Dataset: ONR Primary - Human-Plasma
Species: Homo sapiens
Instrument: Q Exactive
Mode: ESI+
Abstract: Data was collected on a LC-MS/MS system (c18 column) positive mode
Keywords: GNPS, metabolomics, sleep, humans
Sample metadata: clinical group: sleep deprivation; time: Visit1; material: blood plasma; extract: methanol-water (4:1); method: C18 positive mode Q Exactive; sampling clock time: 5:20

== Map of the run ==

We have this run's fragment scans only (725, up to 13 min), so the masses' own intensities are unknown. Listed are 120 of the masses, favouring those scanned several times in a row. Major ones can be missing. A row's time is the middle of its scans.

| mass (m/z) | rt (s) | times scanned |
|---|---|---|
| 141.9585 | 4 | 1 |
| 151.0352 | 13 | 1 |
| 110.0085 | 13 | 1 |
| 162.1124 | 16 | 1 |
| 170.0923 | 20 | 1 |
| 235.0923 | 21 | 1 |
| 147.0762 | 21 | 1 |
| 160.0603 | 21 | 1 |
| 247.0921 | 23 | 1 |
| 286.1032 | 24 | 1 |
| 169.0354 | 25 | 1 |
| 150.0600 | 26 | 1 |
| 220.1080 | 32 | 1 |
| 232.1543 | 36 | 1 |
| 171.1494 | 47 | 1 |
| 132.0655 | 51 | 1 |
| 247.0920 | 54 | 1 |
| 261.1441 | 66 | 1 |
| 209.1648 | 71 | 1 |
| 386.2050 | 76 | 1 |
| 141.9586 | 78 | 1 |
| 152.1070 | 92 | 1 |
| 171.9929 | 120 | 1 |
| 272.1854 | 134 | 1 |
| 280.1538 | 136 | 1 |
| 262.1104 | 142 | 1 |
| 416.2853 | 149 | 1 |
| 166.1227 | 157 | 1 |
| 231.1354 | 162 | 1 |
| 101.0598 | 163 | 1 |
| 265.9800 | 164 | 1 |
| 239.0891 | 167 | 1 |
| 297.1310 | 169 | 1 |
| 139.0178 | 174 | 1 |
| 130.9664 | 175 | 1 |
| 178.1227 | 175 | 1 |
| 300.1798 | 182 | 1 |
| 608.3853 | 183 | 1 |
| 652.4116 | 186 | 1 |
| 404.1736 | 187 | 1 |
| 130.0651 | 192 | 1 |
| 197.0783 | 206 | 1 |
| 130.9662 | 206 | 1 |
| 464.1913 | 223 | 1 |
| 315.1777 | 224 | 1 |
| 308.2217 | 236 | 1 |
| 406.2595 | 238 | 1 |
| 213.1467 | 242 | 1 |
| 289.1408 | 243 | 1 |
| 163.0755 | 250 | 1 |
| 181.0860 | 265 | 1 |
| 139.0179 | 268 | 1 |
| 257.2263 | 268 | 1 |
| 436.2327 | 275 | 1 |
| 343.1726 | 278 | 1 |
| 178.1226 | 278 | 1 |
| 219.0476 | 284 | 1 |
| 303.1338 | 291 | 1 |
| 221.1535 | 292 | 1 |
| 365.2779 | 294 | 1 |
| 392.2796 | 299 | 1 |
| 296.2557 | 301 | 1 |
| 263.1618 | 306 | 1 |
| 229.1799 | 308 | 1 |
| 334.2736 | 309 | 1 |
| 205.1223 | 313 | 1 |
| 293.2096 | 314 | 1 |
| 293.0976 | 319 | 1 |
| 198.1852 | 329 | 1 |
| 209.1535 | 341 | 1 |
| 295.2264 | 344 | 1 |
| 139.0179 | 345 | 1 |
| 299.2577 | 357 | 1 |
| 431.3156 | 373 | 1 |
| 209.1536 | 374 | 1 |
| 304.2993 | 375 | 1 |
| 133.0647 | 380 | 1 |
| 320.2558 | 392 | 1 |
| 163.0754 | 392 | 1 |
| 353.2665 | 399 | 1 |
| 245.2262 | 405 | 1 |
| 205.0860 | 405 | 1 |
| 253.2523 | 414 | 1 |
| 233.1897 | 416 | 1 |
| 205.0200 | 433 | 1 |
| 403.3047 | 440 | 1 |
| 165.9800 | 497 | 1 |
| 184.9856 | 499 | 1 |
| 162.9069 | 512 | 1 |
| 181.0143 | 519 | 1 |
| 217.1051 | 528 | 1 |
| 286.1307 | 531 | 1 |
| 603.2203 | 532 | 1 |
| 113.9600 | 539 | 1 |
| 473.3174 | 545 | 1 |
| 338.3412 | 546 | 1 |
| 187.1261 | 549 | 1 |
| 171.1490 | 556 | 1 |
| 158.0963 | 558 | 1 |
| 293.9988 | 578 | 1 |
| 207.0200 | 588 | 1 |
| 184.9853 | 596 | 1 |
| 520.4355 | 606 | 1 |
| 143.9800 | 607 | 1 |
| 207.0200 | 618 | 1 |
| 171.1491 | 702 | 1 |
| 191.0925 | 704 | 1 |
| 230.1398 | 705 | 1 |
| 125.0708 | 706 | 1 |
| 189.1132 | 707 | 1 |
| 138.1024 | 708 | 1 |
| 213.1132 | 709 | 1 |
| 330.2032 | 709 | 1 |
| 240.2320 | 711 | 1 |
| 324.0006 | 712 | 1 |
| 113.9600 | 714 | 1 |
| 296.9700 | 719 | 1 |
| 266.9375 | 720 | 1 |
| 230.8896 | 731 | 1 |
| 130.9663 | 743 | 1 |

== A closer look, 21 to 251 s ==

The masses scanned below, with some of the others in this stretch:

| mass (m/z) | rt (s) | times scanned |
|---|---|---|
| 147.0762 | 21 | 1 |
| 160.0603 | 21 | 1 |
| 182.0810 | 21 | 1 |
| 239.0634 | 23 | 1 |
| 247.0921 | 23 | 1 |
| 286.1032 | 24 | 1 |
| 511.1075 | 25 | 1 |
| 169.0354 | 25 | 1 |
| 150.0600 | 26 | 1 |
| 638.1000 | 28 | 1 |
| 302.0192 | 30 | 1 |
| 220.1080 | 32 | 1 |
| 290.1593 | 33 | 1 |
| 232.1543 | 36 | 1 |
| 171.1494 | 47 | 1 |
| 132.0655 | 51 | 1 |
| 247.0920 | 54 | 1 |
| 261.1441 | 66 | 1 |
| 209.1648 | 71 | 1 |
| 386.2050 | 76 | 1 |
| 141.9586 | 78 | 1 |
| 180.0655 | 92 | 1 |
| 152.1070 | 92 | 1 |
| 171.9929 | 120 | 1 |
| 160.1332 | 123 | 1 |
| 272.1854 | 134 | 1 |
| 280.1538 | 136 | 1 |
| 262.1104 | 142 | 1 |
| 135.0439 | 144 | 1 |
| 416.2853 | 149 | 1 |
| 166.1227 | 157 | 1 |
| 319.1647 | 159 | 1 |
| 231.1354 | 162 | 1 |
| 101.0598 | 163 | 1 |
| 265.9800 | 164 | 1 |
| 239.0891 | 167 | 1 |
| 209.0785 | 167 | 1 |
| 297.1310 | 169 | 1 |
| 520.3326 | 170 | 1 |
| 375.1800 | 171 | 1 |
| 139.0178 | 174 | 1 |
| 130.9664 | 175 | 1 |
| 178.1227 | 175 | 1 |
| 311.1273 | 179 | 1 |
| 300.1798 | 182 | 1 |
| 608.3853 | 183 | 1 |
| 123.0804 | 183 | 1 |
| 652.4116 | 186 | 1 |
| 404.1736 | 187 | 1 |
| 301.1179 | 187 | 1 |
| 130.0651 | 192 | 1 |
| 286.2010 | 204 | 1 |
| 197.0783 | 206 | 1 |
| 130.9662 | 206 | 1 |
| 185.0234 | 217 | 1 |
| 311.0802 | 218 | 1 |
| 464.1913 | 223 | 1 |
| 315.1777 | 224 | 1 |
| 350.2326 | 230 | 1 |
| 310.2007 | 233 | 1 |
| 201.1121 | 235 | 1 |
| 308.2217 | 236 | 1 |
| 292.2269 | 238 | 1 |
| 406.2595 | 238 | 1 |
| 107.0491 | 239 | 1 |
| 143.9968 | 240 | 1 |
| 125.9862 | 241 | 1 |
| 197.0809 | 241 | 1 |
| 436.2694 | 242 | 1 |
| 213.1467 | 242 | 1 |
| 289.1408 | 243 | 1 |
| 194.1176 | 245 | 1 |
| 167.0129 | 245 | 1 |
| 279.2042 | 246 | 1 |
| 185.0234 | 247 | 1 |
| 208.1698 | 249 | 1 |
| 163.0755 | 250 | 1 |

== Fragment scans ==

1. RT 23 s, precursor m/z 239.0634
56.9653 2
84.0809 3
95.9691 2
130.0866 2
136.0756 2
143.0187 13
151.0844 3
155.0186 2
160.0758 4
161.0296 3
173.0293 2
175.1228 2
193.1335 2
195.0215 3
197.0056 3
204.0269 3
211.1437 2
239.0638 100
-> Ion formula C8H12N2NaO5+; adduct and structure open. Confidence 0.97. Class: Carboxylic acids and derivatives. Another ion of the same compound would help confirm this.
Peak formulas, by exact mass: m/z 84.0809 C5H10N+; m/z 130.0866 C6H12NO2+; m/z 151.0844 C6H12N2NaO+; m/z 239.0638 precursor

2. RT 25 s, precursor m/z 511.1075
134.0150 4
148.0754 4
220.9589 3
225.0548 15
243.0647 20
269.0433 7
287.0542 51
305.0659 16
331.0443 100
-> Ion C22H23O14+; neutral C22H22O14, RDBE 12; structure open.
Peak formulas, by exact mass: m/z 225.0548 C14H9O3+; m/z 243.0647 C14H11O4+; m/z 269.0433 C15H9O5+; m/z 287.0542 C15H11O6+; m/z 305.0659 C15H13O7+; m/z 331.0443 C16H11O8+

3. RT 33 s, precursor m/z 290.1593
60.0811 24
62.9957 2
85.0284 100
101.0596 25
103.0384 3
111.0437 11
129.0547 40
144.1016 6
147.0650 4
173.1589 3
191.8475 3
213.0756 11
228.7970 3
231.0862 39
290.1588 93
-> [M+H]+ of CAR 6:1;O2, C13H23NO6; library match, given at the level the spectrum supports. The places of the oxygens and of any double bond are not determined.
Peak formulas, by exact mass: m/z 60.0811 C3H10N+; m/z 85.0284 C4H5O2+; m/z 101.0596 C5H9O2+; m/z 103.0384 C4H7O3+; m/z 111.0437 C6H7O2+; m/z 129.0547 C6H9O3+; m/z 144.1016 C7H14NO2+; m/z 213.0756 C10H13O5+; m/z 231.0862 C10H15O6+; m/z 290.1588 precursor

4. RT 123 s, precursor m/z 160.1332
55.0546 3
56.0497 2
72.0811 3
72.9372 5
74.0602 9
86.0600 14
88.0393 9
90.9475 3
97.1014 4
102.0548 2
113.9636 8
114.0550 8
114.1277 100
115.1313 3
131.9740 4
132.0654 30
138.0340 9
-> Ion formula C8H18NO2+; adduct and structure open. Confidence 1.00. Class: Carboxylic acids and derivatives.
Peak formulas, by exact mass: m/z 74.0602 C3H8NO+; m/z 86.0600 C4H8NO+; m/z 88.0393 C3H6NO2+; m/z 97.1014 C7H13+; m/z 114.1277 C7H16N+

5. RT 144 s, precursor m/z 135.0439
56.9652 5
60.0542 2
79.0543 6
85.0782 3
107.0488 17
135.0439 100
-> Likely formula C8H6O2 ([M+H]+, ion C8H7O2+). Confidence 0.91.
Possible structures for C8H6O2 [M+H]+ (probability): 0.11 Phthalaldehyde, O=Cc1ccccc1C=O; 0.89 not listed
Peak formulas, by exact mass: m/z 79.0543 C6H7+; m/z 107.0488 C7H7O+; m/z 135.0439 precursor

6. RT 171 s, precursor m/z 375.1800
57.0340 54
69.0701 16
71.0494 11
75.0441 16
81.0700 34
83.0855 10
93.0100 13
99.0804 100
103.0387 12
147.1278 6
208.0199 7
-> C21H27O6+ fits the precursor's mass; [M+H]+ of C21H26O6. Structure not assigned.
Peak formulas, by exact mass: m/z 57.0340 C3H5O+; m/z 69.0701 C5H9+; m/z 71.0494 C4H7O+; m/z 75.0441 C3H7O2+; m/z 81.0700 C6H9+; m/z 83.0855 C6H11+; m/z 99.0804 C6H11O+; m/z 103.0387 C4H7O3+

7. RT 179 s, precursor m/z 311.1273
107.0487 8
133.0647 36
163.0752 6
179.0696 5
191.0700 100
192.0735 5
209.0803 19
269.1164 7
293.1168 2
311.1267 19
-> Ion formula C19H19O4+; adduct and structure open. Confidence 0.99.
Peak formulas, by exact mass: m/z 107.0487 C7H7O+; m/z 133.0647 C9H9O+; m/z 163.0752 C10H11O2+; m/z 179.0696 C10H11O3+; m/z 191.0700 C11H11O3+; m/z 209.0803 C11H13O4+; m/z 269.1164 C17H17O3+; m/z 311.1267 precursor

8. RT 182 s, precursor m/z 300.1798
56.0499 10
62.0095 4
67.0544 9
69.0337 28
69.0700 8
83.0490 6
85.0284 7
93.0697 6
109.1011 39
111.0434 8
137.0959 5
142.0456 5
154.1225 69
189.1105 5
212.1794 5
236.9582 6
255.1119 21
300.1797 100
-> Ion formula C15H26NO5+; adduct and structure open. Confidence 1.00.
Peak formulas, by exact mass: m/z 56.0499 C3H6N+; m/z 67.0544 C5H7+; m/z 69.0337 C4H5O+; m/z 69.0700 C5H9+; m/z 83.0490 C5H7O+; m/z 85.0284 C4H5O2+; m/z 93.0697 C7H9+; m/z 109.1011 C8H13+; m/z 111.0434 C6H7O2+; m/z 137.0959 C9H13O+; m/z 154.1225 C9H16NO+; m/z 300.1797 precursor

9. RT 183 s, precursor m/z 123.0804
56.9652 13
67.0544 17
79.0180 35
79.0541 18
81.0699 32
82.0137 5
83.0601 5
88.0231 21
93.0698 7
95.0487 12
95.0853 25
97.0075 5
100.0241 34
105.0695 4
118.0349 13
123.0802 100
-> Likely formula C8H10O ([M+H]+, ion C8H11O+). Confidence 0.97.
Possible structures for C8H10O [M+H]+ (probability): 0.13 4-Ethylphenol, CCc1ccc(O)cc1; 0.05 1-Phenylethanol, CC(O)c1ccccc1; 0.04 2-Methylbenzyl alcohol, Cc1ccccc1CO; 0.03 2,6-Xylenol, Cc1cccc(C)c1O; 0.75 not listed
Peak formulas, by exact mass: m/z 67.0544 C5H7+; m/z 79.0180 C5H3O+; m/z 79.0541 C6H7+; m/z 81.0699 C6H9+; m/z 93.0698 C7H9+; m/z 95.0487 C6H7O+; m/z 95.0853 C7H11+; m/z 105.0695 C8H9+; m/z 123.0802 precursor

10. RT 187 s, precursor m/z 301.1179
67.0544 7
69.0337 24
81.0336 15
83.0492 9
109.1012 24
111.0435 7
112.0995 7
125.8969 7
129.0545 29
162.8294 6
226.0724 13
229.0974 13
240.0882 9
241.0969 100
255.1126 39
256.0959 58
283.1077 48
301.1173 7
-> Ion formula C16H17N2O4+; adduct and structure open. Confidence 0.98.
Peak formulas, by exact mass: m/z 67.0544 C5H7+; m/z 69.0337 C4H5O+; m/z 81.0336 C5H5O+; m/z 83.0492 C5H7O+; m/z 109.1012 C8H13+; m/z 111.0435 C6H7O2+; m/z 129.0545 C6H9O3+; m/z 229.0974 C13H13N2O2+; m/z 241.0969 C14H13N2O2+; m/z 255.1126 C15H15N2O2+; m/z 256.0959 C15H14NO3+; m/z 283.1077 C16H15N2O3+; m/z 301.1173 precursor

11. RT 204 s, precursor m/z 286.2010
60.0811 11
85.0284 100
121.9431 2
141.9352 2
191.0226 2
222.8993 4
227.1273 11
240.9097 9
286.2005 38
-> CAR 8:1, C15H27NO4, [M+H]+; acylcarnitine by its class-specific fragments. Double-bond position and branching are not determined.
Peak formulas, by exact mass: m/z 60.0811 C3H10N+; m/z 85.0284 C4H5O2+; m/z 227.1273 C12H19O4+; m/z 286.2005 precursor

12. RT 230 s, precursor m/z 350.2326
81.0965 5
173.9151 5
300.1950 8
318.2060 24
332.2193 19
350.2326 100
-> Likely formula C20H31NO4 ([M+H]+, ion C20H32NO4+). Confidence 0.70.
Possible structures for C20H31NO4 [M+H]+ (probability): 0.06 COC1=Cc2c(OC)cc(O)nc2C(O)CCCCCCCCCC1 (in silico); 0.04 COC1(COc2ccc(C)cc2)CCCN(CC2(O)CCOCC2)C1; 0.04 COC1(C)C=CC2(CO)C3CC4OCOC4CC3CN3CCCC1C32; 0.04 COC1(COc2ccccc2C)CCCN(CC2(O)CCOCC2)C1; 0.82 not listed
Peak formulas, by exact mass: m/z 300.1950 C19H26NO2+; m/z 318.2060 C19H28NO3+; m/z 350.2326 precursor

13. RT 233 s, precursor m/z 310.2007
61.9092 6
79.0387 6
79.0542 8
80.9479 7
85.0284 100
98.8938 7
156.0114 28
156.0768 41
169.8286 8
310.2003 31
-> Best ion formula, uncertain: C17H28NO4+. This spectrum alone may not be enough to confirm it. Confidence 0.77.
Peak formulas, by exact mass: m/z 79.0387 C2H7O3+; m/z 79.0542 C6H7+; m/z 85.0284 C4H5O2+; m/z 310.2003 precursor

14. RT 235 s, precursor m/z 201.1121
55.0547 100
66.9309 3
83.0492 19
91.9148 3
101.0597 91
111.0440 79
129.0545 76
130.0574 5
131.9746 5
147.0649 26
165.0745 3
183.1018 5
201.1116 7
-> Ion formula C10H17O4+; adduct and structure open. Confidence 1.00.
Peak formulas, by exact mass: m/z 55.0547 C4H7+; m/z 83.0492 C5H7O+; m/z 101.0597 C5H9O2+; m/z 111.0440 C6H7O2+; m/z 129.0545 C6H9O3+; m/z 147.0649 C6H11O4+; m/z 183.1018 C10H15O3+; m/z 201.1116 precursor

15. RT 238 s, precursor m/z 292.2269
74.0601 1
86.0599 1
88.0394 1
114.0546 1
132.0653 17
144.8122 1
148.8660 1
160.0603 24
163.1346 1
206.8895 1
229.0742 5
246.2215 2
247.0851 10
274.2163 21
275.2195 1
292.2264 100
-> Best ion formula, uncertain: C18H30NO2+.

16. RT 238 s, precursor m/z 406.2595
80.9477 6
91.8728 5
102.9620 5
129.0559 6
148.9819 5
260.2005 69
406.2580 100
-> Best ion formula, uncertain: C23H36NO5+. This scan alone may not settle the call. Confidence 0.74.
Peak formulas, by exact mass: m/z 260.2005 C17H26NO+; m/z 406.2580 precursor

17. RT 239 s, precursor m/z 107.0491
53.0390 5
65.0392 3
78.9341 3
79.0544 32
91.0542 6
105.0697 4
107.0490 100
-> Ion formula C7H7O+; adduct and structure open. Confidence 1.00.
Peak formulas, by exact mass: m/z 53.0390 C4H5+; m/z 65.0392 C5H5+; m/z 79.0544 C6H7+; m/z 107.0490 precursor

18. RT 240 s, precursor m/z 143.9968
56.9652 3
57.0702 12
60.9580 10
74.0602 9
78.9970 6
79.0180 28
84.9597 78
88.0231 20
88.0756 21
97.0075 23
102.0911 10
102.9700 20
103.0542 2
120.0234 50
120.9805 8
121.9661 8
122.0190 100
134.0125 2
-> Low-mass fragments fit 79.0180 C5H3O+. No confident formula. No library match.

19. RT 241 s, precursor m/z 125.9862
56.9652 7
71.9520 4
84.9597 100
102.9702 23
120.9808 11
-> Reads as calcium adduct ion (CaC3H4NO2+). Confidence 0.65.

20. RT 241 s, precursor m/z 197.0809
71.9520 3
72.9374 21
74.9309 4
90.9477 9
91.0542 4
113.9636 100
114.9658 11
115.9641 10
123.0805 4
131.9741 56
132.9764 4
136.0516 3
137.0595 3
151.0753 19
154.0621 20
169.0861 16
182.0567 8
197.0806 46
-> Likely formula C10H12O4 ([M+H]+, ion C10H13O4+). Some main peaks are unassigned, so the spectrum may be mixed.

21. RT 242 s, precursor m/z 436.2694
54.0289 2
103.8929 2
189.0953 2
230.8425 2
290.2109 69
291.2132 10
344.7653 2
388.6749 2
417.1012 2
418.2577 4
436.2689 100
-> Ion formula C24H38NO6+; adduct and structure open. This scan alone may not settle the call. Confidence 0.96.
Peak formulas, by exact mass: m/z 290.2109 C18H28NO2+; m/z 418.2577 C24H36NO5+; m/z 436.2689 precursor

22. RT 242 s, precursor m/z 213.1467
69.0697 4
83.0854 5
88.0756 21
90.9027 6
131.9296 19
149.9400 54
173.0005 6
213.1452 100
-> Reads as inorganic or metal-containing ion. Confidence 0.80.

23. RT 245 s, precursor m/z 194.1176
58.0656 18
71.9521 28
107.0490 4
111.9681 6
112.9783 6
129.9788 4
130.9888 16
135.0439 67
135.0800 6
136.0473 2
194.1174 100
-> Likely formula C11H16NO2 ([M]+, ion C11H16NO2+). Confidence 0.81.
Possible structures for C11H16NO2 [M]+ (probability): 0.48 (4-carboxyphenyl)methyl-trimethylazanium, C[N+](C)(C)Cc1ccc(C(=O)O)cc1; 0.03 (3-carboxyphenyl)methyl-trimethylazanium, C[N+](C)(C)Cc1cccc(C(=O)O)c1; 0.49 not listed
Peak formulas, by exact mass: m/z 58.0656 C3H8N+; m/z 107.0490 C7H7O+; m/z 135.0439 C8H7O2+; m/z 135.0800 C9H11O+; m/z 194.1174 precursor

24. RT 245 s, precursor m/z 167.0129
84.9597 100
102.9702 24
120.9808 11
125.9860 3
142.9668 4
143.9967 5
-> Reads as calcium adduct ion (CaC5H7N2O2+). Confidence 0.86.

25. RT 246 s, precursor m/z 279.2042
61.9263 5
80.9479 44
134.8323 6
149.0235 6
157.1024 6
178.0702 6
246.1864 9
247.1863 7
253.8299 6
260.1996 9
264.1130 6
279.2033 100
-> Best ion formula, uncertain: C14H28N2NaO2+. Another ion of the same compound would help confirm this.

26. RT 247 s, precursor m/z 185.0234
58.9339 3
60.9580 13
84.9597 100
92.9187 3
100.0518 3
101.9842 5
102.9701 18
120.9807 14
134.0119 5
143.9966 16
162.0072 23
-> Reads as calcium adduct ion (CaC5H9N2O3+). Confidence 0.93.

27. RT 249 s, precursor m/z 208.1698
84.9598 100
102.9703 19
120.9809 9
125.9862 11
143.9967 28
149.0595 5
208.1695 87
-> Best ion formula, uncertain: C13H22NO+. This scan alone may not settle the call. Some main peaks are unassigned, so the spectrum may be mixed.

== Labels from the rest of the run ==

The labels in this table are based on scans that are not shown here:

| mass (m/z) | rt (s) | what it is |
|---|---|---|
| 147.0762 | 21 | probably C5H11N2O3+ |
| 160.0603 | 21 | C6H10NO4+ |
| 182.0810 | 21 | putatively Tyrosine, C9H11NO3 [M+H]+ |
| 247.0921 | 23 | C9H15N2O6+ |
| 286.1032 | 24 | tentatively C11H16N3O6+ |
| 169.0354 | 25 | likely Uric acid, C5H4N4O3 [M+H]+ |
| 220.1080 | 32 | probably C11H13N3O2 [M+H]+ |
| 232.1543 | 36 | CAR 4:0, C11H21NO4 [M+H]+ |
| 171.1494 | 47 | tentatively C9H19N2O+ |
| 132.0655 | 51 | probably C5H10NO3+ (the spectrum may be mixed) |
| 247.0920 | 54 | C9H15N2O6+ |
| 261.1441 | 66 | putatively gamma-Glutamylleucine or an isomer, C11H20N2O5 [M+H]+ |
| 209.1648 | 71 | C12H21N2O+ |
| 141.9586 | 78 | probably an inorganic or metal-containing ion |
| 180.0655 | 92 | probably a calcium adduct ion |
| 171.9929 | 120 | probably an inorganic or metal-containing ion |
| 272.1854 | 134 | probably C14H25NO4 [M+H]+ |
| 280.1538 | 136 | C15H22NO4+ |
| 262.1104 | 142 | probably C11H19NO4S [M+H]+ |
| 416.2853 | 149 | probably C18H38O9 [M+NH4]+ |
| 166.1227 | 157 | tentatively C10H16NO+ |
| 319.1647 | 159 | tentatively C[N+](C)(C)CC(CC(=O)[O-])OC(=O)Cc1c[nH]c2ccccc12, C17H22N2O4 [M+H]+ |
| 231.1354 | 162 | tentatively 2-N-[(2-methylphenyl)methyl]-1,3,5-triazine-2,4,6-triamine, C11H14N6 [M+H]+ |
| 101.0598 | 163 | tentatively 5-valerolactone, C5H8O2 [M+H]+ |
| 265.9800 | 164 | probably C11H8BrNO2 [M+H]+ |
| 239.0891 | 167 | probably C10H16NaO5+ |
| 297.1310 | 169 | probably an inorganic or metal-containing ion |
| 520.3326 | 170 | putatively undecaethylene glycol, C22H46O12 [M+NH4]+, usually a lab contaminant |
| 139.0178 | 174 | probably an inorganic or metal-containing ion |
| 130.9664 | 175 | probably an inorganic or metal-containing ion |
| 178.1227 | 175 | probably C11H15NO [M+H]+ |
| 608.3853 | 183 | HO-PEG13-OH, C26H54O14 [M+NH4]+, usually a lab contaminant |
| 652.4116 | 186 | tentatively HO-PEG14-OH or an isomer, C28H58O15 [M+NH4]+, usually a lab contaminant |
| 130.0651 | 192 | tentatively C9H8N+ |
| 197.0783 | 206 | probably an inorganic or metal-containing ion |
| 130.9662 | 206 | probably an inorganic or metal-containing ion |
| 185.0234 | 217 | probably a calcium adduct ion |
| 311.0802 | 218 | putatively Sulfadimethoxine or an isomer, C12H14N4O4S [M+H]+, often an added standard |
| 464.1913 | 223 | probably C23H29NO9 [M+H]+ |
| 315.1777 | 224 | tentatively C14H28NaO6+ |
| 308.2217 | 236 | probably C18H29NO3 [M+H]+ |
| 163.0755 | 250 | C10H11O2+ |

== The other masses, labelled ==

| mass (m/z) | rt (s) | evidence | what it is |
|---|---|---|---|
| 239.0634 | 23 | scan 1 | probably C8H12N2NaO5+ |
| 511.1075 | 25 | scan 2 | C22H23O14+ |
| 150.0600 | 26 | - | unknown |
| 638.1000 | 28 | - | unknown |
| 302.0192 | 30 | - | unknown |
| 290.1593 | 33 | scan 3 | putatively CAR 6:1;O2, C13H23NO6 [M+H]+ |
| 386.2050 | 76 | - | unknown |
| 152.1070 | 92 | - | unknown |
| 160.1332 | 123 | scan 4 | C8H18NO2+ |
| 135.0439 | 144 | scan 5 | probably C8H6O2 [M+H]+ |
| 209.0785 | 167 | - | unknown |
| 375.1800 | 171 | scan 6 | probably C21H26O6 [M+H]+ |
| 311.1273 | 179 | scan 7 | C19H19O4+ |
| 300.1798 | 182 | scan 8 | C15H26NO5+ |
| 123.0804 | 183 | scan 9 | probably C8H10O [M+H]+ |
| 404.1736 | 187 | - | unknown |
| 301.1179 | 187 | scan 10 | C16H17N2O4+ |
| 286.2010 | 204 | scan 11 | CAR 8:1, C15H27NO4 [M+H]+ |
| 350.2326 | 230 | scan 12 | probably C20H31NO4 [M+H]+ |
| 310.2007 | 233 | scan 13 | tentatively C17H28NO4+ |
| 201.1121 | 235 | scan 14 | C10H17O4+ |
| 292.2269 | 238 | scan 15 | tentatively C18H30NO2+ |
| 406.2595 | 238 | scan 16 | tentatively C23H36NO5+ |
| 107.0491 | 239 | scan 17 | C7H7O+ |
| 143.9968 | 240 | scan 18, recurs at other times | unknown (perhaps background, or a peak's tail) |
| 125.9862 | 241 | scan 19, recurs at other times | probably a calcium adduct ion (perhaps background, or a peak's tail) |
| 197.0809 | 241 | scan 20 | probably C10H12O4 [M+H]+ (the spectrum may be mixed) |
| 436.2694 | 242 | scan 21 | probably C24H38NO6+ |
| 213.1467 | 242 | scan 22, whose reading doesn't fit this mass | unknown |
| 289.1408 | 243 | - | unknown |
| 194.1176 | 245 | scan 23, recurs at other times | probably C11H16NO2 [M]+ (perhaps background, or a peak's tail) |
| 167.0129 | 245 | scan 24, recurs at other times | probably a calcium adduct ion (perhaps background, or a peak's tail) |
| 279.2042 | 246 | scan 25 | tentatively C14H28N2NaO2+ |
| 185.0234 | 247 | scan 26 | probably a calcium adduct ion |
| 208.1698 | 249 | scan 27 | tentatively C13H22NO+ (the spectrum may be mixed) |